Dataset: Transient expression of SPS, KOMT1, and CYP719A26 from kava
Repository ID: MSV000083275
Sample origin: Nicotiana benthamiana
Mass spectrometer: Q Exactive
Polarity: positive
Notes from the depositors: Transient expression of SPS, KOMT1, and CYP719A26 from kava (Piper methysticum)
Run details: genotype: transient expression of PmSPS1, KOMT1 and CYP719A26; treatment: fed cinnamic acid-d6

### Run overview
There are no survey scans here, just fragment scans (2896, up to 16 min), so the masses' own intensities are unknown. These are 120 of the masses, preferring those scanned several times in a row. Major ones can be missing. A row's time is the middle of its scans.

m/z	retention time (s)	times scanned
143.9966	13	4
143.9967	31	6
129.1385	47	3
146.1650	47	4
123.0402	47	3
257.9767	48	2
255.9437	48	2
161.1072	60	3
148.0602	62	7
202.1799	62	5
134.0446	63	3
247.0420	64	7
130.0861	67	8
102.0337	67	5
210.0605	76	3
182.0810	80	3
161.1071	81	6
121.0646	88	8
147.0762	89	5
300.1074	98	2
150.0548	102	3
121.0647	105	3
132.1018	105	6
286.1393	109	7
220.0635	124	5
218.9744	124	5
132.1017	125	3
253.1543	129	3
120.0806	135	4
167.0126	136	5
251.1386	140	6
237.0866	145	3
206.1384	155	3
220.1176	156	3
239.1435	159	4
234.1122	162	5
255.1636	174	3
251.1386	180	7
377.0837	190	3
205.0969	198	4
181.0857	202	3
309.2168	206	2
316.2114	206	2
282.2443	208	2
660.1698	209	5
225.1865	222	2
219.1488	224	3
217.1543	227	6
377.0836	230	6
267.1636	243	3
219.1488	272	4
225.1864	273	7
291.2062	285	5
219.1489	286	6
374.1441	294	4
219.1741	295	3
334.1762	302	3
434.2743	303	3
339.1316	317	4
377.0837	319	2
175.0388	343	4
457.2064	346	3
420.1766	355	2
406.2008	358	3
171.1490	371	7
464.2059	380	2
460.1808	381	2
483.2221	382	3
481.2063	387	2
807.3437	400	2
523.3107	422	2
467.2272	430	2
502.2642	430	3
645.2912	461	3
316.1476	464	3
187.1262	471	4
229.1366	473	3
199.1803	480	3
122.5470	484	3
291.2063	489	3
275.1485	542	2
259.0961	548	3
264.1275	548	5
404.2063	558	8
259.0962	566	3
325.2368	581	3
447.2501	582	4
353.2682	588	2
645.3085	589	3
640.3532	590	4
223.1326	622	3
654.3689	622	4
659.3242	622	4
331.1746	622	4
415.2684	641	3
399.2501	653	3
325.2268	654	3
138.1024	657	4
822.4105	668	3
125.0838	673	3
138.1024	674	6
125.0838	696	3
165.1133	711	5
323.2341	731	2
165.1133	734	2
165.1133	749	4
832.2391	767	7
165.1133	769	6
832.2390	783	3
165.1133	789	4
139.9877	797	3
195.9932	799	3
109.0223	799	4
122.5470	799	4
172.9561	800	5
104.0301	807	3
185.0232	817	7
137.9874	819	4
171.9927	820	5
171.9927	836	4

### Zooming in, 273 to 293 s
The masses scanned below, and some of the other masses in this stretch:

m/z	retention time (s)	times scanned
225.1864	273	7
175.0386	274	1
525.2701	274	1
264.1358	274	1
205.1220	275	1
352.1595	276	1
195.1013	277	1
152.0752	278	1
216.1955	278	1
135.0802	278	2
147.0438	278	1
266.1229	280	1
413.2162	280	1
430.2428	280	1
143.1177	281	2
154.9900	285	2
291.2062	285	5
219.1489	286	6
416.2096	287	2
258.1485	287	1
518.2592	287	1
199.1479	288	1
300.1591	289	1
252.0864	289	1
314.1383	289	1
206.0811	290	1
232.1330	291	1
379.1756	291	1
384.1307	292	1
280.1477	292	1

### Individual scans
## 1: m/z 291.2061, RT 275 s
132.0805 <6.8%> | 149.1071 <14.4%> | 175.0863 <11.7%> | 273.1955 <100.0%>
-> Likely formula C17H26N2O2 ([M+H]+, ion C17H27N2O2+). (p = 1.00). Likely class: Pyridines and derivatives.
Peaks: m/z 132.0805 C9H10N+ (C8H17NO2 lost) | m/z 149.1071 C9H13N2+ (C8H14O2 lost) | m/z 175.0863 C10H11N2O+ (C7H16O lost) | m/z 273.1955 C17H25N2O+ (H2O lost)

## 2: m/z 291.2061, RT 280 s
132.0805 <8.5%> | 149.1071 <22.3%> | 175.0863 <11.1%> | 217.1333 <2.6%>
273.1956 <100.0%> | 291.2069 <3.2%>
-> Likely formula C17H26N2O2 ([M+H]+, ion C17H27N2O2+). (p = 1.00). Likely class: Pyridines and derivatives.
Peaks: m/z 132.0805 C9H10N+ (C8H17NO2 lost) | m/z 149.1071 C9H13N2+ (C8H14O2 lost) | m/z 175.0863 C10H11N2O+ (C7H16O lost) | m/z 273.1956 C17H25N2O+ (H2O lost) | m/z 291.2069 C17H27N2O2+ (precursor)

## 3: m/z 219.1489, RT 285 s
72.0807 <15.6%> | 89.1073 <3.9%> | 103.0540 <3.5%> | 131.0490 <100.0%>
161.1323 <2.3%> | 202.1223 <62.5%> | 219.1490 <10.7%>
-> Tentatively Cinnamoyl putrescin, NCCCCNC(=O)C=Cc1ccccc1 (C13H18N2O, [M+H]+). (p = 0.67). Likely class: Cinnamic acids and derivatives.
Peaks: m/z 72.0807 C4H10N+ (C9H9NO lost) | m/z 131.0490 C9H7O+ (C4H12N2 lost) | m/z 202.1223 C13H16NO+ (NH3 lost) | m/z 219.1490 C13H19N2O+ (precursor)
Candidates for C13H18N2O [M+H]+, with the chance of each: Cinnamoyl putrescin, NCCCCNC(=O)C=Cc1ccccc1, p=0.67 | something else, p=0.33

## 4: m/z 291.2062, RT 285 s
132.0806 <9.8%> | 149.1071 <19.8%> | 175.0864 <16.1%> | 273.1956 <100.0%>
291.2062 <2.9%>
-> Likely formula C17H26N2O2 ([M+H]+, ion C17H27N2O2+). (p = 1.00). Likely class: Pyridines and derivatives.
Peaks: m/z 132.0806 C9H10N+ (C8H17NO2 lost) | m/z 149.1071 C9H13N2+ (C8H14O2 lost) | m/z 175.0864 C10H11N2O+ (C7H16O lost) | m/z 273.1956 C17H25N2O+ (H2O lost) | m/z 291.2062 C17H27N2O2+ (precursor)

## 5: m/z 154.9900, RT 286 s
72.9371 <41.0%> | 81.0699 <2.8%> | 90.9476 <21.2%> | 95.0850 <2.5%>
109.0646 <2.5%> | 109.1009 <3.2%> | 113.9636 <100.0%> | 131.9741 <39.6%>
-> Likely inorganic or metal-containing ion. (p = 0.80)

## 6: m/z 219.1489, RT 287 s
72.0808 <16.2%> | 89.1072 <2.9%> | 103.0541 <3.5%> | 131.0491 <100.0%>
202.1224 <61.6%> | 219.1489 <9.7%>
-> Tentatively Cinnamoyl putrescin, NCCCCNC(=O)C=Cc1ccccc1 (C13H18N2O, [M+H]+). (p = 0.67). Likely class: Cinnamic acids and derivatives.
Peaks: m/z 72.0808 C4H10N+ (C9H9NO lost) | m/z 131.0491 C9H7O+ (C4H12N2 lost) | m/z 202.1224 C13H16NO+ (NH3 lost) | m/z 219.1489 C13H19N2O+ (precursor)
Candidates for C13H18N2O [M+H]+, with the chance of each: Cinnamoyl putrescin, NCCCCNC(=O)C=Cc1ccccc1, p=0.67 | something else, p=0.33

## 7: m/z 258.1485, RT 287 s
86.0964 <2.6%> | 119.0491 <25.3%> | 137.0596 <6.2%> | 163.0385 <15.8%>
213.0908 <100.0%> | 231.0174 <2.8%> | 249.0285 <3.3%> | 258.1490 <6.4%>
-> The ion is C16H20NO2+. (p = 0.91).
Peaks: m/z 119.0491 C8H7O+ (C8H13NO lost) | m/z 137.0596 C8H9O2+ (C8H11N lost) | m/z 213.0908 C14H13O2+ (C2H7N lost) | m/z 258.1490 C16H20NO2+ (precursor)

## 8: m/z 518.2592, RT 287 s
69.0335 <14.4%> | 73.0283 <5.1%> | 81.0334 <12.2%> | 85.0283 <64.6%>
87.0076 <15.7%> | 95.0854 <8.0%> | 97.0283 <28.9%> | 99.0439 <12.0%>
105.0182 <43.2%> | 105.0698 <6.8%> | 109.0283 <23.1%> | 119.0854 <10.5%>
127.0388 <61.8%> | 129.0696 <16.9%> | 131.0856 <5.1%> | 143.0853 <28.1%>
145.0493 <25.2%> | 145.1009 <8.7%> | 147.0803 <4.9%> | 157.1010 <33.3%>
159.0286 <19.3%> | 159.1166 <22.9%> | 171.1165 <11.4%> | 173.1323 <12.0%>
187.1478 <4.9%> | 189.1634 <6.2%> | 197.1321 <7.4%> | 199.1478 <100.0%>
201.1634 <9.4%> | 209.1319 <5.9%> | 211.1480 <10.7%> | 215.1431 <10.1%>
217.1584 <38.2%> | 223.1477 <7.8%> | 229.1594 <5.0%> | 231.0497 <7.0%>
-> Likely formula C24H36O11 ([M+NH4]+, ion C24H40NO11+). (p = 0.99). Likely class: Prenol lipids.
Peaks: m/z 69.0335 C4H5O+ | m/z 73.0283 C3H5O2+ | m/z 81.0334 C5H5O+ | m/z 85.0283 C4H5O2+ | m/z 87.0076 C3H3O3+ | m/z 95.0854 C7H11+ | m/z 97.0283 C5H5O2+ | m/z 99.0439 C5H7O2+ | m/z 105.0182 C3H5O4+ | m/z 105.0698 C8H9+ | m/z 109.0283 C6H5O2+ | m/z 119.0854 C9H11+ | m/z 127.0388 C6H7O3+ | m/z 129.0696 C10H9+ | m/z 131.0856 C10H11+ | m/z 143.0853 C11H11+ | m/z 145.0493 C6H9O4+ | m/z 145.1009 C11H13+ | m/z 147.0803 C10H11O+ | m/z 157.1010 C12H13+ | m/z 159.0286 C6H7O5+ | m/z 159.1166 C12H15+ | m/z 171.1165 C13H15+ | m/z 173.1323 C13H17+ | m/z 187.1478 C14H19+ | m/z 189.1634 C14H21+ | m/z 197.1321 C15H17+ | m/z 199.1478 C15H19+ | m/z 201.1634 C15H21+ | m/z 209.1319 C16H17+ | m/z 211.1480 C16H19+ | m/z 215.1431 C15H19O+ | m/z 217.1584 C15H21O+ | m/z 223.1477 C17H19+ | m/z 229.1594 C16H21O+ | m/z 231.0497 C9H11O7+

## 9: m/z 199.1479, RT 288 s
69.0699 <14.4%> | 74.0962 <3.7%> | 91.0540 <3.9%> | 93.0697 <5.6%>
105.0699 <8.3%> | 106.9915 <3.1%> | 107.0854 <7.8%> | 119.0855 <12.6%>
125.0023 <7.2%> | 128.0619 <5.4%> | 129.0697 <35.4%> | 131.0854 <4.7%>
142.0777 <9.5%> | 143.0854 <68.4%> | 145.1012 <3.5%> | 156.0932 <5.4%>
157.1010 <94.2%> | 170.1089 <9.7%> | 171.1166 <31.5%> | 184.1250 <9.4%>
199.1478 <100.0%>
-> The ion is C15H19+. (p = 1.00).
Peaks: m/z 69.0699 C5H9+ (C10H10 lost) | m/z 91.0540 C7H7+ (C8H12 lost) | m/z 93.0697 C7H9+ (C8H10 lost) | m/z 105.0699 C8H9+ (C7H10 lost) | m/z 107.0854 C8H11+ (C7H8 lost) | m/z 119.0855 C9H11+ (C6H8 lost) | m/z 129.0697 C10H9+ (C5H10 lost) | m/z 131.0854 C10H11+ (C5H8 lost) | m/z 142.0777 C11H10+• | m/z 143.0854 C11H11+ (C4H8 lost) | m/z 157.1010 C12H13+ (C3H6 lost) | m/z 170.1089 C13H14+• | m/z 171.1166 C13H15+ (C2H4 lost) | m/z 199.1478 C15H19+ (precursor)

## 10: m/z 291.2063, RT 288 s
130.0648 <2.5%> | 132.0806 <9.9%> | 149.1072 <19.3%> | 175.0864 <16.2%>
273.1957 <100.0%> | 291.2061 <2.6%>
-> Likely formula C17H26N2O2 ([M+H]+, ion C17H27N2O2+). (p = 1.00). Likely class: Pyridines and derivatives.
Peaks: m/z 132.0806 C9H10N+ (C8H17NO2 lost) | m/z 149.1072 C9H13N2+ (C8H14O2 lost) | m/z 175.0864 C10H11N2O+ (C7H16O lost) | m/z 273.1957 C17H25N2O+ (H2O lost) | m/z 291.2061 C17H27N2O2+ (precursor)

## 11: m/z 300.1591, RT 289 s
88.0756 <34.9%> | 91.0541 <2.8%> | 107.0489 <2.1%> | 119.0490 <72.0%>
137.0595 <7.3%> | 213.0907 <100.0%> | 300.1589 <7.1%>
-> Likely formula C18H21NO3 ([M+H]+, ion C18H22NO3+). (p = 0.99).
Peaks: m/z 88.0756 C4H10NO+ | m/z 119.0490 C8H7O+ (C10H15NO2 lost) | m/z 137.0595 C8H9O2+ (C10H13NO lost) | m/z 213.0907 C14H13O2+ (C4H9NO lost) | m/z 300.1589 C18H22NO3+ (precursor)

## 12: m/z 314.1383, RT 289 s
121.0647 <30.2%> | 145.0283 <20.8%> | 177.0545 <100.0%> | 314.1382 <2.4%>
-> The ion is C18H20NO4+. (p = 1.00). Likely class: Phenols.
Peaks: m/z 121.0647 C8H9O+ (C10H11NO3 lost) | m/z 145.0283 C9H5O2+ (C9H15NO2 lost) | m/z 177.0545 C10H9O3+ (C8H11NO lost) | m/z 314.1382 C18H20NO4+ (precursor)

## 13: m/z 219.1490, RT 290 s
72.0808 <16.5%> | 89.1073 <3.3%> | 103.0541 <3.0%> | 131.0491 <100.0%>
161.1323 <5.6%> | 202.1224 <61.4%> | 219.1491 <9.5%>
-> Tentatively Cinnamoyl putrescin, NCCCCNC(=O)C=Cc1ccccc1 (C13H18N2O, [M+H]+). (p = 0.67). Likely class: Cinnamic acids and derivatives.
Peaks: m/z 72.0808 C4H10N+ (C9H9NO lost) | m/z 131.0491 C9H7O+ (C4H12N2 lost) | m/z 161.1323 C12H17+ (CH2N2O lost) | m/z 202.1224 C13H16NO+ (NH3 lost) | m/z 219.1491 C13H19N2O+ (precursor)
Candidates for C13H18N2O [M+H]+, with the chance of each: Cinnamoyl putrescin, NCCCCNC(=O)C=Cc1ccccc1, p=0.67 | something else, p=0.33

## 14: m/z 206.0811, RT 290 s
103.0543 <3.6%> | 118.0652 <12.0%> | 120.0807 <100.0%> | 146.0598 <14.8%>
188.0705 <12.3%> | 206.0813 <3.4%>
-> The ion is C11H12NO3+. Possibly formed in the source. (p = 1.00).
Peaks: m/z 118.0652 C8H8N+ (C3H4O3 lost) | m/z 120.0807 C8H10N+ (C3H2O3 lost) | m/z 146.0598 C9H8NO+ (C2H4O2 lost) | m/z 188.0705 C11H10NO2+ (H2O lost) | m/z 206.0813 C11H12NO3+ (precursor)

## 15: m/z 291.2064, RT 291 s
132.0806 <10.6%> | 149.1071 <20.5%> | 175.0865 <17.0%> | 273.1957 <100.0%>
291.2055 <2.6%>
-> Likely formula C17H26N2O2 ([M+H]+, ion C17H27N2O2+). (p = 1.00). Likely class: Pyridines and derivatives.
Peaks: m/z 132.0806 C9H10N+ (C8H17NO2 lost) | m/z 149.1071 C9H13N2+ (C8H14O2 lost) | m/z 175.0865 C10H11N2O+ (C7H16O lost) | m/z 273.1957 C17H25N2O+ (H2O lost) | m/z 291.2055 C17H27N2O2+ (precursor)

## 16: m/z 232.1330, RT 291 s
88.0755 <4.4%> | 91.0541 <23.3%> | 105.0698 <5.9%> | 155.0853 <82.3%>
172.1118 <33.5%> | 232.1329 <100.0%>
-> The ion is C14H18NO2+. (p = 1.00).
Peaks: m/z 88.0755 C4H10NO+ (C10H8O lost) | m/z 91.0541 C7H7+ (C7H11NO2 lost) | m/z 105.0698 C8H9+ (C6H9NO2 lost) | m/z 155.0853 C12H11+ (C2H7NO2 lost) | m/z 172.1118 C12H14N+ (C2H4O2 lost) | m/z 232.1329 C14H18NO2+ (precursor)

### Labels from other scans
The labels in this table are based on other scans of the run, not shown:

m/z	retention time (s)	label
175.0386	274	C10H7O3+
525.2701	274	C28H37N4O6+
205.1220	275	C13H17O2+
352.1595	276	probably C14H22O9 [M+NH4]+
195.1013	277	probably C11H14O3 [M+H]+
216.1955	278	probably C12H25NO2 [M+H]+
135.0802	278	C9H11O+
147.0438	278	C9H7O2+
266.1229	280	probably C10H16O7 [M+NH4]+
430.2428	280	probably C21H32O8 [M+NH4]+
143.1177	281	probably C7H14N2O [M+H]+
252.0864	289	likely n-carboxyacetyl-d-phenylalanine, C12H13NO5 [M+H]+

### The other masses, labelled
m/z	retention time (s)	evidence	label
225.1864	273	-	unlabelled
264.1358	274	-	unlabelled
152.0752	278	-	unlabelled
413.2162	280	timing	probably [M+H]+ of the molecule that gives 430.2428 (C21H32O8)
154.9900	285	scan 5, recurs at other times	probably an inorganic or metal-containing ion (perhaps background, or a peak's tail)
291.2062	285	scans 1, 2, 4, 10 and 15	probably C17H26N2O2 [M+H]+
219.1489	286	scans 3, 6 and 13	tentatively Cinnamoyl putrescin, C13H18N2O [M+H]+
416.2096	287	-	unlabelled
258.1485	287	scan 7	C16H20NO2+
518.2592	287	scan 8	probably C24H36O11 [M+NH4]+
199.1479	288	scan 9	C15H19+
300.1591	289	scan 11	probably C18H21NO3 [M+H]+
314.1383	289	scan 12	C18H20NO4+
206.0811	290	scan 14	C11H12NO3+
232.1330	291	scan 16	C14H18NO2+
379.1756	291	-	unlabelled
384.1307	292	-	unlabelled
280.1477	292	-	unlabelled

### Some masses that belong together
- At 280 s, 2 masses probably come from one molecule, C21H32O8: 430.2428 [M+NH4]+ and 413.2162 [M+H]+.